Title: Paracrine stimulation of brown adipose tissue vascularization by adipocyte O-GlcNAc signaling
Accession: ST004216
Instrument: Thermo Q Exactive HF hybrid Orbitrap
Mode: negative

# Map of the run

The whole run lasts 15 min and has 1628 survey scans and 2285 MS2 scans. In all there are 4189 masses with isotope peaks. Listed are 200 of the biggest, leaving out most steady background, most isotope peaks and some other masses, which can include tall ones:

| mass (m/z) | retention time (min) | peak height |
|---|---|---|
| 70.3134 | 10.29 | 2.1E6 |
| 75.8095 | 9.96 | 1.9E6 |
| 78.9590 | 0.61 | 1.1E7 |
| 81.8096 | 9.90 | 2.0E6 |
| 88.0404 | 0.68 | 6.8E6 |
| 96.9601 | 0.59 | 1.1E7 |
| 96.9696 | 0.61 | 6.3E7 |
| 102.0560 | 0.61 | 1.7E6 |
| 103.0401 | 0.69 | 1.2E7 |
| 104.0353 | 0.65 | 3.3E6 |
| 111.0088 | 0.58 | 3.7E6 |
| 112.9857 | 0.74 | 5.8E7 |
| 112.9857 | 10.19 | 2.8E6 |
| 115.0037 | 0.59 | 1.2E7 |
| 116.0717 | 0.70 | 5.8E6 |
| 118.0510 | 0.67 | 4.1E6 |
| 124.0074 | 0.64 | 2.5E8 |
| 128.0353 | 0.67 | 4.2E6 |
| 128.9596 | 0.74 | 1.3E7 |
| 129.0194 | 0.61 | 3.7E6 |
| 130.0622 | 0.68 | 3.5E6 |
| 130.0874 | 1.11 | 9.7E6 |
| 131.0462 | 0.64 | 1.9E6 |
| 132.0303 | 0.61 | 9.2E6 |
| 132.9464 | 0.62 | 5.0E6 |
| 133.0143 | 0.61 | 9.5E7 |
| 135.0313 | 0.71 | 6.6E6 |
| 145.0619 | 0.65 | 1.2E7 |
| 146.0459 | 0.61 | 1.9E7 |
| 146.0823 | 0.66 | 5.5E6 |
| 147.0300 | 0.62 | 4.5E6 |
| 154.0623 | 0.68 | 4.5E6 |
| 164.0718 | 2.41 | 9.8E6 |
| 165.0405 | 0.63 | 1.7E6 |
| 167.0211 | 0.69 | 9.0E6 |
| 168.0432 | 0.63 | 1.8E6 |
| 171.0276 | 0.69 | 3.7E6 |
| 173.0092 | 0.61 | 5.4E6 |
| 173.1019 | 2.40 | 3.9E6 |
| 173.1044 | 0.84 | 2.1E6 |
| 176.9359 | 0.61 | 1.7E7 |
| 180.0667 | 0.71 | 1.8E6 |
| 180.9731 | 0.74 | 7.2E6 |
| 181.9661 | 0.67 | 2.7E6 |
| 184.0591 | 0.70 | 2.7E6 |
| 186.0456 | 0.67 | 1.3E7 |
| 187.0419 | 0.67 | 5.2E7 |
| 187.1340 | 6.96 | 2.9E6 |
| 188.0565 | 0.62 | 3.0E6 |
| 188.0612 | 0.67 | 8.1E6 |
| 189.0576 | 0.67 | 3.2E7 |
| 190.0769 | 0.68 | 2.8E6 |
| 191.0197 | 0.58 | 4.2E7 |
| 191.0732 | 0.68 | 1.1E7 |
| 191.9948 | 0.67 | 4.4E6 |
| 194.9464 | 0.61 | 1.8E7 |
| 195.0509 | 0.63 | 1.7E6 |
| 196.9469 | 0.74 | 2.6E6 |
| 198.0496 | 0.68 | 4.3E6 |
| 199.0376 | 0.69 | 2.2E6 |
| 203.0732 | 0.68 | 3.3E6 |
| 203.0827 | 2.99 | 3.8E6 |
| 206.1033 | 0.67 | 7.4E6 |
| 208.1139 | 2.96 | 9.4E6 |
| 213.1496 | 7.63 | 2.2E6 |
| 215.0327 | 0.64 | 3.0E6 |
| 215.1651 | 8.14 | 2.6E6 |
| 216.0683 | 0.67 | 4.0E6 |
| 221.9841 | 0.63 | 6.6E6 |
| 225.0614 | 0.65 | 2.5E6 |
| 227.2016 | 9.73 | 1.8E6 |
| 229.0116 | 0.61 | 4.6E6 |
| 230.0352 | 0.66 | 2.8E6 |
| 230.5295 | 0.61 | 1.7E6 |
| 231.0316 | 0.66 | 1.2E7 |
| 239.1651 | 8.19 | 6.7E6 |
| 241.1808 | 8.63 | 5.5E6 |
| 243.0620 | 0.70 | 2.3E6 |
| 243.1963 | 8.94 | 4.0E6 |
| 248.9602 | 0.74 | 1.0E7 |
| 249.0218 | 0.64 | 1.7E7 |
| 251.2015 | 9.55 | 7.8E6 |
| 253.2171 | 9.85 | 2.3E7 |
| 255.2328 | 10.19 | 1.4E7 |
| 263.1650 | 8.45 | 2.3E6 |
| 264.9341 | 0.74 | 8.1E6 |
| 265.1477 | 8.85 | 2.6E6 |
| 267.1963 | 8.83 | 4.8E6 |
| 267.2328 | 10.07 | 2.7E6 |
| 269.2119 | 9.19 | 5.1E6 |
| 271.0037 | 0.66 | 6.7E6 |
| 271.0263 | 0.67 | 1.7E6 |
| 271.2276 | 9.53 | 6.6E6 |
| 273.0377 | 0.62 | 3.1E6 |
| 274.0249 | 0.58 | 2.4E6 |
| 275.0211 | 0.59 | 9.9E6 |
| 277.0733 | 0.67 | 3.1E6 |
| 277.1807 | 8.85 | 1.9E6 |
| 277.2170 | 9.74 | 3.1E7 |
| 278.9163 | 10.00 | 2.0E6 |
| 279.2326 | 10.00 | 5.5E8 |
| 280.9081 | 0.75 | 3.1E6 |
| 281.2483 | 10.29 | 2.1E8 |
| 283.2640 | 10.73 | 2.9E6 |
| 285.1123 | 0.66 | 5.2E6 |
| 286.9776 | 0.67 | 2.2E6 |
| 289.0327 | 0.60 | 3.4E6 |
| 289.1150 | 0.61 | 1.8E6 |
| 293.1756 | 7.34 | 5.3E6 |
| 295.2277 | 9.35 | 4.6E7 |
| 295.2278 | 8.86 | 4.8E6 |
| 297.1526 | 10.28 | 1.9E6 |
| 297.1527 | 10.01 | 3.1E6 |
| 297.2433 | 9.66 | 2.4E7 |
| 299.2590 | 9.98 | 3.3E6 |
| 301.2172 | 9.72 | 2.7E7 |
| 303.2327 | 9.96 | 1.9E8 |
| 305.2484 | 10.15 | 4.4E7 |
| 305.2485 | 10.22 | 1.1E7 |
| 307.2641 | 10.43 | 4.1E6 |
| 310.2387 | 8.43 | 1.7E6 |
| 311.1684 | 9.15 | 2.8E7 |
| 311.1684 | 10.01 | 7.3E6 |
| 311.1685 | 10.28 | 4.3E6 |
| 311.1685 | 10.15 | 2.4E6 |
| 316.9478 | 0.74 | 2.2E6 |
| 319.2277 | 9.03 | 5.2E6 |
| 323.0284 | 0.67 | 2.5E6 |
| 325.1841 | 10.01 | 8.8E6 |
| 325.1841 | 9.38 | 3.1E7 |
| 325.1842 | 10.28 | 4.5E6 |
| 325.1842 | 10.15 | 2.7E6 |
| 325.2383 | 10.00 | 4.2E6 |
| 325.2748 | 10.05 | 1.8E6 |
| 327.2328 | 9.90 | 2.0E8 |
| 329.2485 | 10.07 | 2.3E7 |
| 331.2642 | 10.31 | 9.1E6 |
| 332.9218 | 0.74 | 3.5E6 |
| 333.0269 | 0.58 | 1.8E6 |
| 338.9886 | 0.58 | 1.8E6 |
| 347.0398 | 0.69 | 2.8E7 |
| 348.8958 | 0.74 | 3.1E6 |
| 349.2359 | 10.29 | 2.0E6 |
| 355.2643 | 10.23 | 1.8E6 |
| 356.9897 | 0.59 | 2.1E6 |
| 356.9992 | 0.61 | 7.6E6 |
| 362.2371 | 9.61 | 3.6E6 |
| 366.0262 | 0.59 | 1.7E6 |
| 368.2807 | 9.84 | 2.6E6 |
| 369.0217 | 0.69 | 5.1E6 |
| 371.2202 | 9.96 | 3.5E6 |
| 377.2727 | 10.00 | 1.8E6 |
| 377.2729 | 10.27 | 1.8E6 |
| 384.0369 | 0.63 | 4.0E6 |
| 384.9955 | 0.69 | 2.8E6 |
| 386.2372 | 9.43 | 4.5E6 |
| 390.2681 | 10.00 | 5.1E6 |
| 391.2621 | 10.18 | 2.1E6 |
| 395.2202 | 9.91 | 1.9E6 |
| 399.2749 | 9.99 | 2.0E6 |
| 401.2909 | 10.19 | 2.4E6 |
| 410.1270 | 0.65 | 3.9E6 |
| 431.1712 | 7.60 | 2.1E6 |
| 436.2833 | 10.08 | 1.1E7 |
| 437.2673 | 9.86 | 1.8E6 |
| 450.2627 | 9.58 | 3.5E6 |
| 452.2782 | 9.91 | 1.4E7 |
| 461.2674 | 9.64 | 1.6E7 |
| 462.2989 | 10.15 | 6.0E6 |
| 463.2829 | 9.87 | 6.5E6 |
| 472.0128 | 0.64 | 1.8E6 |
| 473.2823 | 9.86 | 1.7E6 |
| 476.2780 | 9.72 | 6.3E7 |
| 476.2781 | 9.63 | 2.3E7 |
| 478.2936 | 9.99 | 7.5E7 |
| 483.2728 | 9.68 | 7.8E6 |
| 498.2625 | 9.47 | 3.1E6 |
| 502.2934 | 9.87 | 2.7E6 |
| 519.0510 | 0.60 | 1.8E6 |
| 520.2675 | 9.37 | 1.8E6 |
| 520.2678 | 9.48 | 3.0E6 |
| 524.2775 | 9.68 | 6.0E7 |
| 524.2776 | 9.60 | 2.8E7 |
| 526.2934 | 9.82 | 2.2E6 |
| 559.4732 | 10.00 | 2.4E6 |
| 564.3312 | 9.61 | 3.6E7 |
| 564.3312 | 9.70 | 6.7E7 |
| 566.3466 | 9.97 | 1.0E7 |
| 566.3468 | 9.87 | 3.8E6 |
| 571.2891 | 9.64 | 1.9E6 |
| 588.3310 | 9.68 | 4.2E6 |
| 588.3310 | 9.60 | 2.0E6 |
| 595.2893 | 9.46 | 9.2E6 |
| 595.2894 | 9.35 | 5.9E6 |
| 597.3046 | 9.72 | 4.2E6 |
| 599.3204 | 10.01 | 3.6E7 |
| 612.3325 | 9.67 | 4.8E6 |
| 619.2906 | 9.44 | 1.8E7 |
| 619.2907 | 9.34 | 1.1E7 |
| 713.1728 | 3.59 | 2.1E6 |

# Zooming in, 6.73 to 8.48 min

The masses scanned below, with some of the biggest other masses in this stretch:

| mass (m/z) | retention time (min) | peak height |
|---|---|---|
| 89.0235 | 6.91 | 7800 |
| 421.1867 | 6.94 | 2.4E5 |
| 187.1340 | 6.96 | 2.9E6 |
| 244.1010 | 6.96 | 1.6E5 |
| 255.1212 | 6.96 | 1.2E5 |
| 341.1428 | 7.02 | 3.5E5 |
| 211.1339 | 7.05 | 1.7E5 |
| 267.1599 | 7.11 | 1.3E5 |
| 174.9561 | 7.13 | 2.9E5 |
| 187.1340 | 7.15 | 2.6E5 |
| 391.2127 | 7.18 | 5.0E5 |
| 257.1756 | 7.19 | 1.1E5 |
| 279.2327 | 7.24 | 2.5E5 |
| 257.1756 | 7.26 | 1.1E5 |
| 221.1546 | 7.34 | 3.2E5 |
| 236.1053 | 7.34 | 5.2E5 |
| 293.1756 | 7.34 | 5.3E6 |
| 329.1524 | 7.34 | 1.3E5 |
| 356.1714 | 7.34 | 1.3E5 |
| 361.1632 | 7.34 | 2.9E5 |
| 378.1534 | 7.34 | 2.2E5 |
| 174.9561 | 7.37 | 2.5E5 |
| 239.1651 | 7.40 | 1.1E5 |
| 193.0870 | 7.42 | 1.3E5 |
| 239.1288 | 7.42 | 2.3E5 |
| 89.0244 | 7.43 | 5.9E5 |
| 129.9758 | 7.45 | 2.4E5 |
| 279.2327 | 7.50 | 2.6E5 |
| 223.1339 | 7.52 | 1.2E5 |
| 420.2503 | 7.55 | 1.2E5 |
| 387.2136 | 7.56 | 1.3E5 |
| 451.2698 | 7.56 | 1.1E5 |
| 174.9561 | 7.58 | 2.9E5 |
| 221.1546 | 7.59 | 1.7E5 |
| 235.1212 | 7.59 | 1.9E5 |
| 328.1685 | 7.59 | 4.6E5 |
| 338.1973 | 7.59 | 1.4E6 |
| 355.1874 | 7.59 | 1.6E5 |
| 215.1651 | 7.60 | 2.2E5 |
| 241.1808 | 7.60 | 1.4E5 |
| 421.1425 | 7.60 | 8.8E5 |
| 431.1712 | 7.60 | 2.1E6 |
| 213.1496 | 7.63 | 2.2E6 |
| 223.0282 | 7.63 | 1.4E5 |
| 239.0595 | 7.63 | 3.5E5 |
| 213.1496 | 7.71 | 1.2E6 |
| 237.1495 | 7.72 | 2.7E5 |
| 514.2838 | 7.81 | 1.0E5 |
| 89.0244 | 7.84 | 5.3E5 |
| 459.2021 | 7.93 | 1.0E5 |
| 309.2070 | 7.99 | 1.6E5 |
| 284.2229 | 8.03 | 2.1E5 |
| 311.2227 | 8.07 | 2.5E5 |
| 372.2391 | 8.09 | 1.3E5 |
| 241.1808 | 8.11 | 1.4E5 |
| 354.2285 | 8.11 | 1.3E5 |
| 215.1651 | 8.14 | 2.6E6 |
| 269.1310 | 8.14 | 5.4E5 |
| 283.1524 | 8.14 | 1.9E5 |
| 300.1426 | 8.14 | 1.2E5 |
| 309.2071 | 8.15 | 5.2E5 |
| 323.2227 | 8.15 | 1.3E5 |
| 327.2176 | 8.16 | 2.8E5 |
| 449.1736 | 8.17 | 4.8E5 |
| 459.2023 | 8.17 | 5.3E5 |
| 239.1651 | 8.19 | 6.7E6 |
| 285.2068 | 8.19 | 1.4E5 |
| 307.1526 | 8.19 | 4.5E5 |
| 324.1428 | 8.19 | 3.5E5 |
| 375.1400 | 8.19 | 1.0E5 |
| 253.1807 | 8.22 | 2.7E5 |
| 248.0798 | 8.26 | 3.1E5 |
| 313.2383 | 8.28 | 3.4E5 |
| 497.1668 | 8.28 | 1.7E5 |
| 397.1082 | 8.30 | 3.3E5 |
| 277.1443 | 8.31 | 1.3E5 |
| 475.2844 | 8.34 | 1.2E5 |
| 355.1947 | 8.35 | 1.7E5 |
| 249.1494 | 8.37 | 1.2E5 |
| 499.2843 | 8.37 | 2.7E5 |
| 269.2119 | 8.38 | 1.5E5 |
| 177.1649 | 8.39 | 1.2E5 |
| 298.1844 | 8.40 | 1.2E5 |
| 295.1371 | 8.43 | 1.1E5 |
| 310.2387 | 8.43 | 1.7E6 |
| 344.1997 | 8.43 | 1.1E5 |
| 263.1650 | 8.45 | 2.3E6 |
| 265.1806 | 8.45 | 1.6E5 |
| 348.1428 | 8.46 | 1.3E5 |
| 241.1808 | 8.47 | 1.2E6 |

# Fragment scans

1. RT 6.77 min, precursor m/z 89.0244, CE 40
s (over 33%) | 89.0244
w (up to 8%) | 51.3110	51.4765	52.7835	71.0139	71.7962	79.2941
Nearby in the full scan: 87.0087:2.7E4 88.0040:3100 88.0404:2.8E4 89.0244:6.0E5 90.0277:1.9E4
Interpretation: Composition C3H5O3-; not identified further. This scan alone may not settle the call.

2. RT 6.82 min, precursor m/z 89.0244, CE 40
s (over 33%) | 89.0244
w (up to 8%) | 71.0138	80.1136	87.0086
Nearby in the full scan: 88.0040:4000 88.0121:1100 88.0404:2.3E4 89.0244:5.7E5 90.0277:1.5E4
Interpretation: Likely formula C3H6O3 ([M-H]-, ion C3H5O3-).

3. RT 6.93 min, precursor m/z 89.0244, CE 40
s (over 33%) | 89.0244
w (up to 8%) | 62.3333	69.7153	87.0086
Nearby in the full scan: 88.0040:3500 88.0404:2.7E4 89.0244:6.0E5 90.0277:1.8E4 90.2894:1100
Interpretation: Composition C3H5O3-; not identified further. This scan alone may not settle the call.

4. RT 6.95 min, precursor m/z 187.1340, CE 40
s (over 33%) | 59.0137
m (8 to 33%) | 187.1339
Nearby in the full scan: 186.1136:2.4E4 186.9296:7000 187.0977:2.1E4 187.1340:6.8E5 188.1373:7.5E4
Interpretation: Composition C10H19O3-; not identified further.

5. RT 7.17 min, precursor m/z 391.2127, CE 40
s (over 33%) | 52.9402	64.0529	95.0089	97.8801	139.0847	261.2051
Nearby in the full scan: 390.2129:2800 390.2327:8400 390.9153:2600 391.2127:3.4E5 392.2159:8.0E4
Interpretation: Tentative composition C22H31O6-. Some main peaks are unassigned, so the spectrum may be mixed.

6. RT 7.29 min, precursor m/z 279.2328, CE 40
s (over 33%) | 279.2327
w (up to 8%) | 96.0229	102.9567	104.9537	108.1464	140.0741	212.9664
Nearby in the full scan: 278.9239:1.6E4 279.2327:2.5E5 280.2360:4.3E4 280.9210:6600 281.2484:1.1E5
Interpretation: Tentative composition C18H31O2-.

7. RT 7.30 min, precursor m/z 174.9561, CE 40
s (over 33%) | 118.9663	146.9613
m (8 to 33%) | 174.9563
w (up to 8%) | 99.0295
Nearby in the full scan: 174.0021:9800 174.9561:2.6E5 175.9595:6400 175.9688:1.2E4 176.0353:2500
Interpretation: Reads as inorganic or metal-containing ion.

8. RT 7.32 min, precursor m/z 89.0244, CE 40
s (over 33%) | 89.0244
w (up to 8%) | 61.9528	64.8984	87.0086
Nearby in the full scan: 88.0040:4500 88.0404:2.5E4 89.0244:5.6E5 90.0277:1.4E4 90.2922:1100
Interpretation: Likely formula C3H6O3 ([M-H]-, ion C3H5O3-).

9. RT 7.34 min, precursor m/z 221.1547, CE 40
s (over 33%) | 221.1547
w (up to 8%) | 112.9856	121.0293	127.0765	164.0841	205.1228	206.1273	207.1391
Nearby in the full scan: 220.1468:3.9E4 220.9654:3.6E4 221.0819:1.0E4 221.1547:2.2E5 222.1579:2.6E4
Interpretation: Composition C14H21O2-; not identified further. May be an in-source fragment.

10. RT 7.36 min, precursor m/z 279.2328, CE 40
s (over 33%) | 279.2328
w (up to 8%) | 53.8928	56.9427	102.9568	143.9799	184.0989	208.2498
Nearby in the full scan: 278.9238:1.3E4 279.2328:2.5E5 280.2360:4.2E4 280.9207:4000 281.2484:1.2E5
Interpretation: Tentative composition C18H31O2-.

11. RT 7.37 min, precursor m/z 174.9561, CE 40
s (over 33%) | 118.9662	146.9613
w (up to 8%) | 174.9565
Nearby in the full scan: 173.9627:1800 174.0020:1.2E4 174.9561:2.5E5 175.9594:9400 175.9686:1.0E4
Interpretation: Reads as inorganic or metal-containing ion.

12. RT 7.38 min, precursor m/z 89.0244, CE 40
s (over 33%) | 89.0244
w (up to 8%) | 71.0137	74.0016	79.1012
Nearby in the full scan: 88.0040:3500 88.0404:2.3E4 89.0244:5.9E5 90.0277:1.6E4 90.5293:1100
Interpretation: Likely formula C3H6O3 ([M-H]-, ion C3H5O3-).
Possible structures for C3H6O3 [M-H]- (probability):
Methoxyacetic acid, COCC(=O)O (0.16)
1,1-dihydroxypropan-2-one, CC(=O)C(O)O (0.09)
Dihydroxyacetone, O=C(CO)CO (0.08)
Lactic acid, CC(O)C(=O)O (0.05)
other (0.62)

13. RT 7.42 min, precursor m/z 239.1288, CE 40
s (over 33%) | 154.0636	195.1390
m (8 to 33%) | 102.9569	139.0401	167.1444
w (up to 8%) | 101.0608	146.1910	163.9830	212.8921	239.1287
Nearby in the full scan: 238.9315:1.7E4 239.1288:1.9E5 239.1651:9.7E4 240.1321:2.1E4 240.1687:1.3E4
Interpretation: Likely formula C13H20O4 ([M-H]-, ion C13H19O4-).
Possible structures for C13H20O4 [M-H]- (probability):
CC(C)CC(=O)C1=C(O)C(CC(C)C)OC1=O (0.07)
CC(C)(C)C(=O)C1(O)OC(=O)C=C1C(C)(C)C (in silico) (0.07)
other (0.86)

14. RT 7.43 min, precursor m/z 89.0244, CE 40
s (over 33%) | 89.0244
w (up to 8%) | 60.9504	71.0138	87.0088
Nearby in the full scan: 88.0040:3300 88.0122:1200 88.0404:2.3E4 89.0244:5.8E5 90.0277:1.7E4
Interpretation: Likely formula C3H6O3 ([M-H]-, ion C3H5O3-).

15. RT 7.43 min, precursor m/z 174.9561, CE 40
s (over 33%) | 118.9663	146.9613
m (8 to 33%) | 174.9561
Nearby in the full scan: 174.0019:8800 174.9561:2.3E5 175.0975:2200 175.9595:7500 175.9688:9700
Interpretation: Reads as inorganic or metal-containing ion. This scan alone may not settle the call.

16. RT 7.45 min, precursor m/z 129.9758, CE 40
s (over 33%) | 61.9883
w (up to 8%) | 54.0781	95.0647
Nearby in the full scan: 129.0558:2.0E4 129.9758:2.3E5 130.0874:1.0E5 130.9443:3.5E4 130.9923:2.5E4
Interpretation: Reads as inorganic or metal-containing ion. This scan alone may not settle the call.

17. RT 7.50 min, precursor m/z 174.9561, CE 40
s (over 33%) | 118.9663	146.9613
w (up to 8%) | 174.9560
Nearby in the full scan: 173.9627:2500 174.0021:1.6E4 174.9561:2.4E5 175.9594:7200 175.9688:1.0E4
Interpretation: Reads as inorganic or metal-containing ion.

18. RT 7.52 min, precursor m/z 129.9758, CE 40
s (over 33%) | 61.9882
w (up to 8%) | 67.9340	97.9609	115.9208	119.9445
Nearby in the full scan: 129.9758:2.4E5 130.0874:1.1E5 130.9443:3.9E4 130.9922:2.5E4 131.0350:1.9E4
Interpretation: Reads as inorganic or metal-containing ion. This scan alone may not settle the call.

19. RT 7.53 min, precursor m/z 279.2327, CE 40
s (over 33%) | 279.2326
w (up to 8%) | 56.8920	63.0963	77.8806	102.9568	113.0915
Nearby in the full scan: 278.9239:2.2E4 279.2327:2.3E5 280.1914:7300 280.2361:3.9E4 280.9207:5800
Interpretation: Tentative composition C18H31O2-.

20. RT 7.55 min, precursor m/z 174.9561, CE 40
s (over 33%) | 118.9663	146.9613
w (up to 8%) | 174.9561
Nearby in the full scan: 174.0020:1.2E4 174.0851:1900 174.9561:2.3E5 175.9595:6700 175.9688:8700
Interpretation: Reads as inorganic or metal-containing ion. This scan alone may not settle the call.

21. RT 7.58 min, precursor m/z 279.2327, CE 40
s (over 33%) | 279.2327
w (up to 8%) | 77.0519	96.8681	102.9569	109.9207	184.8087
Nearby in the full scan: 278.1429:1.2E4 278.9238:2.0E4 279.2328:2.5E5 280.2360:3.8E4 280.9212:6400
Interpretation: Tentative composition C18H31O2-.

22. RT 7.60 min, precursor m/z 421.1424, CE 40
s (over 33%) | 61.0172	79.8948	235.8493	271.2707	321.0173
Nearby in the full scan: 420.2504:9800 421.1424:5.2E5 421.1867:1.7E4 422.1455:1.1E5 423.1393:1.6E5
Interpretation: Tentative composition C22H26ClO6-. Some main peaks are unassigned, so the spectrum may be mixed.

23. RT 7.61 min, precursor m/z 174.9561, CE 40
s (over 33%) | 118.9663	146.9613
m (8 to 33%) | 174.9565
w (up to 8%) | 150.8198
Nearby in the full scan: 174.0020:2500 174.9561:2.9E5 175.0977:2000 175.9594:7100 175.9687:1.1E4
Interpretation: Reads as inorganic or metal-containing ion. This scan alone may not settle the call.

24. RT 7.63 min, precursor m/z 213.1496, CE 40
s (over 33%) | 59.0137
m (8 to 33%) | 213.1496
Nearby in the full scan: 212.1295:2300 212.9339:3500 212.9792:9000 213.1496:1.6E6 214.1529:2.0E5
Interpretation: Composition C12H21O3-; not identified further. This scan alone may not settle the call.

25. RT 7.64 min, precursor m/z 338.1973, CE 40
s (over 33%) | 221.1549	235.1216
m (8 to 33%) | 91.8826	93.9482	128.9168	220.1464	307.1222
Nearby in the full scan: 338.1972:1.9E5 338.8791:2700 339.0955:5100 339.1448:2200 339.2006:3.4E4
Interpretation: Tentative composition C18H28NO5-. This scan alone may not settle the call.

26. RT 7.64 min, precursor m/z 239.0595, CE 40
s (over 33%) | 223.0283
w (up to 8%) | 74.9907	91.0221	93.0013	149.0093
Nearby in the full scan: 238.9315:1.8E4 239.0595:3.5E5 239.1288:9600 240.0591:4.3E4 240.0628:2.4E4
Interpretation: Peaks explained: 223.0283 C7H11O6S-, 91.0221 C3H7OS-, 74.9907 C2H3OS-. Best formula C8H16O6S as [M-H]-; not identified further.

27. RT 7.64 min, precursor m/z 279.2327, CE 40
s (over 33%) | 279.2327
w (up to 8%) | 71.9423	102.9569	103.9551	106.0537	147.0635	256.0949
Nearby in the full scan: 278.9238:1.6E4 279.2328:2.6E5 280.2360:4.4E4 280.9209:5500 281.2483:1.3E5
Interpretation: Tentative composition C18H31O2-.

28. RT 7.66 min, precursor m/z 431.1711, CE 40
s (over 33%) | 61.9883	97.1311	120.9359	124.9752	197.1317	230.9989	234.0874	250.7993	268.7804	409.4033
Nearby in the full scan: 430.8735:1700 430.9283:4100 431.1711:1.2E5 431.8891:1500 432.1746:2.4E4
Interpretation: Tentative composition C23H27O8-. This scan alone may not settle the call. Some main peaks are unassigned, so the spectrum may be mixed.

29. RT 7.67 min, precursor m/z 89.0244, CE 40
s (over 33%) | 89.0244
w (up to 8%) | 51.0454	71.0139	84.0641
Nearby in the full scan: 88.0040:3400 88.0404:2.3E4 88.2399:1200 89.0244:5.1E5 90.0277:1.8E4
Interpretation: Likely formula C3H6O3 ([M-H]-, ion C3H5O3-).

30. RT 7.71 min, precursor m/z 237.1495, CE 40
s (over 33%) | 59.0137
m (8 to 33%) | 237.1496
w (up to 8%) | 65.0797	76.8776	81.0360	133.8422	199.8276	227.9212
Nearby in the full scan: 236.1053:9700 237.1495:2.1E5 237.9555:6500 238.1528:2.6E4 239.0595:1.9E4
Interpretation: Likely formula C14H22O3 ([M-H]-, ion C14H21O3-).

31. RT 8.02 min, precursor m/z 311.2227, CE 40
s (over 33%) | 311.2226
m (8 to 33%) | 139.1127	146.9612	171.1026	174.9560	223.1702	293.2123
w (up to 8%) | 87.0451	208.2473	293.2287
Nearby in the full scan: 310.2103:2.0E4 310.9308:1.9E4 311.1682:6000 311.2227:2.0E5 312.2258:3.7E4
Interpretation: Likely formula C18H32O4 ([M-H]-, ion C18H31O4-). Likely class: Fatty Acyls.

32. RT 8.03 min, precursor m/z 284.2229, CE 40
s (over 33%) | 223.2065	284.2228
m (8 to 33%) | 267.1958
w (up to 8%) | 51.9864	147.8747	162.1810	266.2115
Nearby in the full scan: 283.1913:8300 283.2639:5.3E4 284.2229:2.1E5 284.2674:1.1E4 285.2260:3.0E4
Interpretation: Likely formula C16H31NO3 ([M-H]-, ion C16H30NO3-). Likely class: Fatty Acyls.
Possible structures for C16H31NO3 [M-H]- (probability):
16-amino-16-oxohexadecanoic acid, NC(=O)CCCCCCCCCCCCCCC(=O)O (in silico) (0.16)
other (0.84)

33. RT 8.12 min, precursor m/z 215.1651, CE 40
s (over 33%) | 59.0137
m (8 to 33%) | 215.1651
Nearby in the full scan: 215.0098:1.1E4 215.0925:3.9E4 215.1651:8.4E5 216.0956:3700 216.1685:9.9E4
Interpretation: Likely 3-hydroxylauric acid, CCCCCCCCCC(O)CC(=O)O or a close isomer (C12H24O3, [M-H]-).

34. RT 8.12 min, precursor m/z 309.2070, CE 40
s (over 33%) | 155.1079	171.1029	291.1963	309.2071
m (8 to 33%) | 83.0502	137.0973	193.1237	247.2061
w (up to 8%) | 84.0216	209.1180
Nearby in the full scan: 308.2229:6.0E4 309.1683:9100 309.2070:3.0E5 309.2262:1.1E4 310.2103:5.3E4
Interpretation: Composition C18H29O4-; not identified further.

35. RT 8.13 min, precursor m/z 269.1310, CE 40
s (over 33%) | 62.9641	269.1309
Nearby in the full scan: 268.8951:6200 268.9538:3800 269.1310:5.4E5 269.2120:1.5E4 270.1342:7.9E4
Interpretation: Tentative composition C14H22O3P-. Likely class: Benzene and substituted derivatives.

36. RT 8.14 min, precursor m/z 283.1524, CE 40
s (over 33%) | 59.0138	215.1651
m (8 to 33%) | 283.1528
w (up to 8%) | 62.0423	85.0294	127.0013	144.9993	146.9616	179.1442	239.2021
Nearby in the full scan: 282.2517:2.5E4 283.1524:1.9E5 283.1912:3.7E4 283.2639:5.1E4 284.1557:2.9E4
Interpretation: Comes out with scan 33, and the two masses fit one molecule, C12H24O3, as [M-H]- there and [M-H+HCOONa]- here. Tentatively 3-hydroxylauric acid, CCCCCCCCCC(O)CC(=O)O or a related isomer (C12H24O3, [M-H+HCOONa]-). This ion alone may not settle the call.

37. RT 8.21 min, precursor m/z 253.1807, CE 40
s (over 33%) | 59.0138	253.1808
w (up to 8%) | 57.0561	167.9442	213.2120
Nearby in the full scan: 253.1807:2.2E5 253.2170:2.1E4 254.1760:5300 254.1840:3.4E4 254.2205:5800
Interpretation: Likely formula C15H26O3 ([M-H]-, ion C15H25O3-).

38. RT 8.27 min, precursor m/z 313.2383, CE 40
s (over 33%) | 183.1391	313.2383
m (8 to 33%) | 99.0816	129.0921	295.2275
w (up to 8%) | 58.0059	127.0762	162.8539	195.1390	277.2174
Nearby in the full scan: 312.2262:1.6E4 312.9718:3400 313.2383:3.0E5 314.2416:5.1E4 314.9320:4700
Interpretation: FA 18:1;O2, C18H34O4, [M-H]- (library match). Only the carbons, unsaturation and extra oxygens of the chain are known.

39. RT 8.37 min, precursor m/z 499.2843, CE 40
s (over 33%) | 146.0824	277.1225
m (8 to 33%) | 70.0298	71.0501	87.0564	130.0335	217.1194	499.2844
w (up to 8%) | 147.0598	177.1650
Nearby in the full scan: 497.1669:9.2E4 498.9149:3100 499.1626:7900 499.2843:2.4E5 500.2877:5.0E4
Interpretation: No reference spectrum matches. Tentative formulas, best first: C25H43N2O6S-, score 0.79. If right, neutral C25H44N2O6S, [M-H]-. If C25H43N2O6S-: assigned ions: 277.1225 C11H21N2O4S-, 217.1194 C9H17N2O4-, 146.0824 C6H12NO3-.

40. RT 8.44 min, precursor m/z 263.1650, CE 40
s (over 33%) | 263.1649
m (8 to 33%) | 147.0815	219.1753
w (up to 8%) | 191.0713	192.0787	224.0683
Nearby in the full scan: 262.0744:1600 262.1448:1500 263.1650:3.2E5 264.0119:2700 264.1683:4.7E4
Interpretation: Likely formula C16H24O3 ([M-H]-, ion C16H23O3-).
Possible structures for C16H24O3 [M-H]- (probability):
Cc1cc(C(C)(C)CC(C)(C)C)cc(C(=O)O)c1O (0.13)
other (0.87)

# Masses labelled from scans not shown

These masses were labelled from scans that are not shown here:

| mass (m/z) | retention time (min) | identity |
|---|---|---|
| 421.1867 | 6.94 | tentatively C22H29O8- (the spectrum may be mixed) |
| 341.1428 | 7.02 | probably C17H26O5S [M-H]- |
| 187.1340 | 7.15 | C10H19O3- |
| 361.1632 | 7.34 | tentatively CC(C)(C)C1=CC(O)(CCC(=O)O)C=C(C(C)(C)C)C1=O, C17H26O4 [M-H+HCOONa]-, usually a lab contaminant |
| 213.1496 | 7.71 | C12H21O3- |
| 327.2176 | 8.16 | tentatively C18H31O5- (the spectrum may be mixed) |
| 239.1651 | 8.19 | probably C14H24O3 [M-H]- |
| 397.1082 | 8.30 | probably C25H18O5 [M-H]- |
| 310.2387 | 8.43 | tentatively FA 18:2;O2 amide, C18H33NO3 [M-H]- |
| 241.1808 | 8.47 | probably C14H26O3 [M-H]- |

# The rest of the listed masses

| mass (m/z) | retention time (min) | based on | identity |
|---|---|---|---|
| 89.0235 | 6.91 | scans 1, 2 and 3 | probably C3H6O3 [M-H]- |
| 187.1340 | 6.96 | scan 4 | C10H19O3- |
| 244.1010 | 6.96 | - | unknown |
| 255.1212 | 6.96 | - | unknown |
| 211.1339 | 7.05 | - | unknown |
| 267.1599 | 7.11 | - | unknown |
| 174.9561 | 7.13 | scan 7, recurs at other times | probably an inorganic or metal-containing ion (perhaps background, or a peak's tail) |
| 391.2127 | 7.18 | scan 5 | tentatively C22H31O6- (the spectrum may be mixed) |
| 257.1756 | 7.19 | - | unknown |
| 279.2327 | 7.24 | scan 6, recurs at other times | tentatively C18H31O2- (perhaps background, or a peak's tail) |
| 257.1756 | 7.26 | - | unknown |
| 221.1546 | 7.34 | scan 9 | C14H21O2- |
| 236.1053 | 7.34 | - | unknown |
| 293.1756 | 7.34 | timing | probably [M-H]- of the molecule that gives 361.1632 (tentatively CC(C)(C)C1=CC(O)(CCC(=O)O)C=C(C(C)(C)C)C1=O), usually a lab contaminant |
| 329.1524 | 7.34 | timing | probably [M+Cl]- of the molecule that gives 361.1632 (tentatively CC(C)(C)C1=CC(O)(CCC(=O)O)C=C(C(C)(C)C)C1=O), usually a lab contaminant |
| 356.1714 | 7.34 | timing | probably [M+NO3]- of the molecule that gives 361.1632 (tentatively CC(C)(C)C1=CC(O)(CCC(=O)O)C=C(C(C)(C)C)C1=O), usually a lab contaminant |
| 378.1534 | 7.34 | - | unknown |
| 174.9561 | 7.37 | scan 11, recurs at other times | probably an inorganic or metal-containing ion (perhaps background, or a peak's tail) |
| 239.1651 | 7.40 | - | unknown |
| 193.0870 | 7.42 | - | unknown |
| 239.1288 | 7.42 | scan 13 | probably C13H20O4 [M-H]- |
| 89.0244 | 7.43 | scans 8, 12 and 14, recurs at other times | probably C3H6O3 [M-H]- (perhaps background, or a peak's tail) |
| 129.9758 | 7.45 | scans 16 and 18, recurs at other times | probably an inorganic or metal-containing ion (perhaps background, or a peak's tail) |
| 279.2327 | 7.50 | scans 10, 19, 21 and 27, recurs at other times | tentatively C18H31O2- (perhaps background, or a peak's tail) |
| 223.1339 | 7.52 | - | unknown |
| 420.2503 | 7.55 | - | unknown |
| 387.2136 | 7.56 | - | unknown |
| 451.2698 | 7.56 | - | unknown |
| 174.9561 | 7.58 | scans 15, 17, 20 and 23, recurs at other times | probably an inorganic or metal-containing ion (perhaps background, or a peak's tail) |
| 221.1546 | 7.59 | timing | probably an in-source fragment of the molecule that gives 338.1973 (tentatively C17H27NO3) |
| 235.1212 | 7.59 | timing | probably an in-source fragment of the molecule that gives 338.1973 (tentatively C17H27NO3) |
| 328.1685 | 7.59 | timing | probably [M+Cl]- of the molecule that gives 338.1973 (tentatively C17H27NO3) |
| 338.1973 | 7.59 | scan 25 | tentatively C18H28NO5-, which with 328.1685, 355.1874, 221.1546 and 235.1212 fits [M+HCOO]- of C17H27NO3 |
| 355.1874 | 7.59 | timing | probably [M+NO3]- of the molecule that gives 338.1973 (tentatively C17H27NO3) |
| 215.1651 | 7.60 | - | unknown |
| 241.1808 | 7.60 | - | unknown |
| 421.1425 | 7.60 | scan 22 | tentatively C22H26ClO6- (the spectrum may be mixed) |
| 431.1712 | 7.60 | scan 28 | tentatively C23H27O8- (the spectrum may be mixed) |
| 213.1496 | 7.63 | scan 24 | probably C12H21O3- |
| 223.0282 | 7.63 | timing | probably an in-source fragment of the molecule that gives 239.0595 (C8H16O6S) |
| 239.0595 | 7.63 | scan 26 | probably C8H16O6S [M-H]- |
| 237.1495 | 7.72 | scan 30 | probably C14H22O3 [M-H]- |
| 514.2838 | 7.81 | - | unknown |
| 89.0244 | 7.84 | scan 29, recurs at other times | probably C3H6O3 [M-H]- (perhaps background, or a peak's tail) |
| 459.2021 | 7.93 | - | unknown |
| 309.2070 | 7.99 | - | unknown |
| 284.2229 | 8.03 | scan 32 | probably C16H31NO3 [M-H]- |
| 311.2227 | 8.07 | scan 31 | probably C18H32O4 [M-H]- |
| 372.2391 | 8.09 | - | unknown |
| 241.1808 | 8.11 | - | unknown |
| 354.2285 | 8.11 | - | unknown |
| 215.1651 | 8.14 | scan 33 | likely 3-hydroxylauric acid or an isomer, C12H24O3 [M-H]- |
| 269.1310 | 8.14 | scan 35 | tentatively C14H22O3P- |
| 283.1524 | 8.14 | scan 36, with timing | probably [M-H+HCOONa]- of the molecule that gives 215.1651 (likely 3-hydroxylauric acid or an isomer) |
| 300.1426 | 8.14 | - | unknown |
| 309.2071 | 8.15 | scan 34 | C18H29O4- |
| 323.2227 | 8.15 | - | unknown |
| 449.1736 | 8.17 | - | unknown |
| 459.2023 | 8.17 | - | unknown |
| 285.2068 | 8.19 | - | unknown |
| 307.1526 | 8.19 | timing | probably [M-H+HCOONa]- of the molecule that gives 239.1651 (C14H24O3) |
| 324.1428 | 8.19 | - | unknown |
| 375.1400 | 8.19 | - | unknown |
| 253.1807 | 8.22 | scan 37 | probably C15H26O3 [M-H]- |
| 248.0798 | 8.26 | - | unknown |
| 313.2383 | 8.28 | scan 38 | putatively FA 18:1;O2, C18H34O4 [M-H]- |
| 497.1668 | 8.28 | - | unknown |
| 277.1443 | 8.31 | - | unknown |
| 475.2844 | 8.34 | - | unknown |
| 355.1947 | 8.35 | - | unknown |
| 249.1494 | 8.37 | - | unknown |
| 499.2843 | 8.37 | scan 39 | unknown |
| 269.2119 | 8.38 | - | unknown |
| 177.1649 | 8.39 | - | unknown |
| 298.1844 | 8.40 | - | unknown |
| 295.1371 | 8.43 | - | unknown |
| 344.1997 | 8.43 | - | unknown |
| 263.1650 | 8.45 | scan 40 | probably C16H24O3 [M-H]- |
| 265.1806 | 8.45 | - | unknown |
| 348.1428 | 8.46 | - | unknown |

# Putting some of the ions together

- At 7.34 min, 4 masses probably come from one molecule, tentatively CC(C)(C)C1=CC(O)(CCC(=O)O)C=C(C(C)(C)C)C1=O (C17H26O4), usually a lab contaminant: 361.1632 [M-H+HCOONa]-, 293.1756 [M-H]-, 329.1524 [M+Cl]- and 356.1714 [M+NO3]-.
- At 7.59 min, 5 masses probably come from one molecule, C17H27NO3: 338.1973 [M+HCOO]-, 328.1685 [M+Cl]-, 355.1874 [M+NO3]-, 221.1546 fragment and 235.1212 fragment.
- At 7.63 min, 2 masses probably come from one molecule, C8H16O6S: 239.0595 [M-H]- and 223.0282 fragment.
- At 8.14 min, 2 masses probably come from one molecule, likely 3-hydroxylauric acid or an isomer (C12H24O3): 215.1651 [M-H]- and 283.1524 [M-H+HCOONa]-.
- At 8.19 min, 2 masses probably come from one molecule, C14H24O3: 239.1651 [M-H]- and 307.1526 [M-H+HCOONa]-.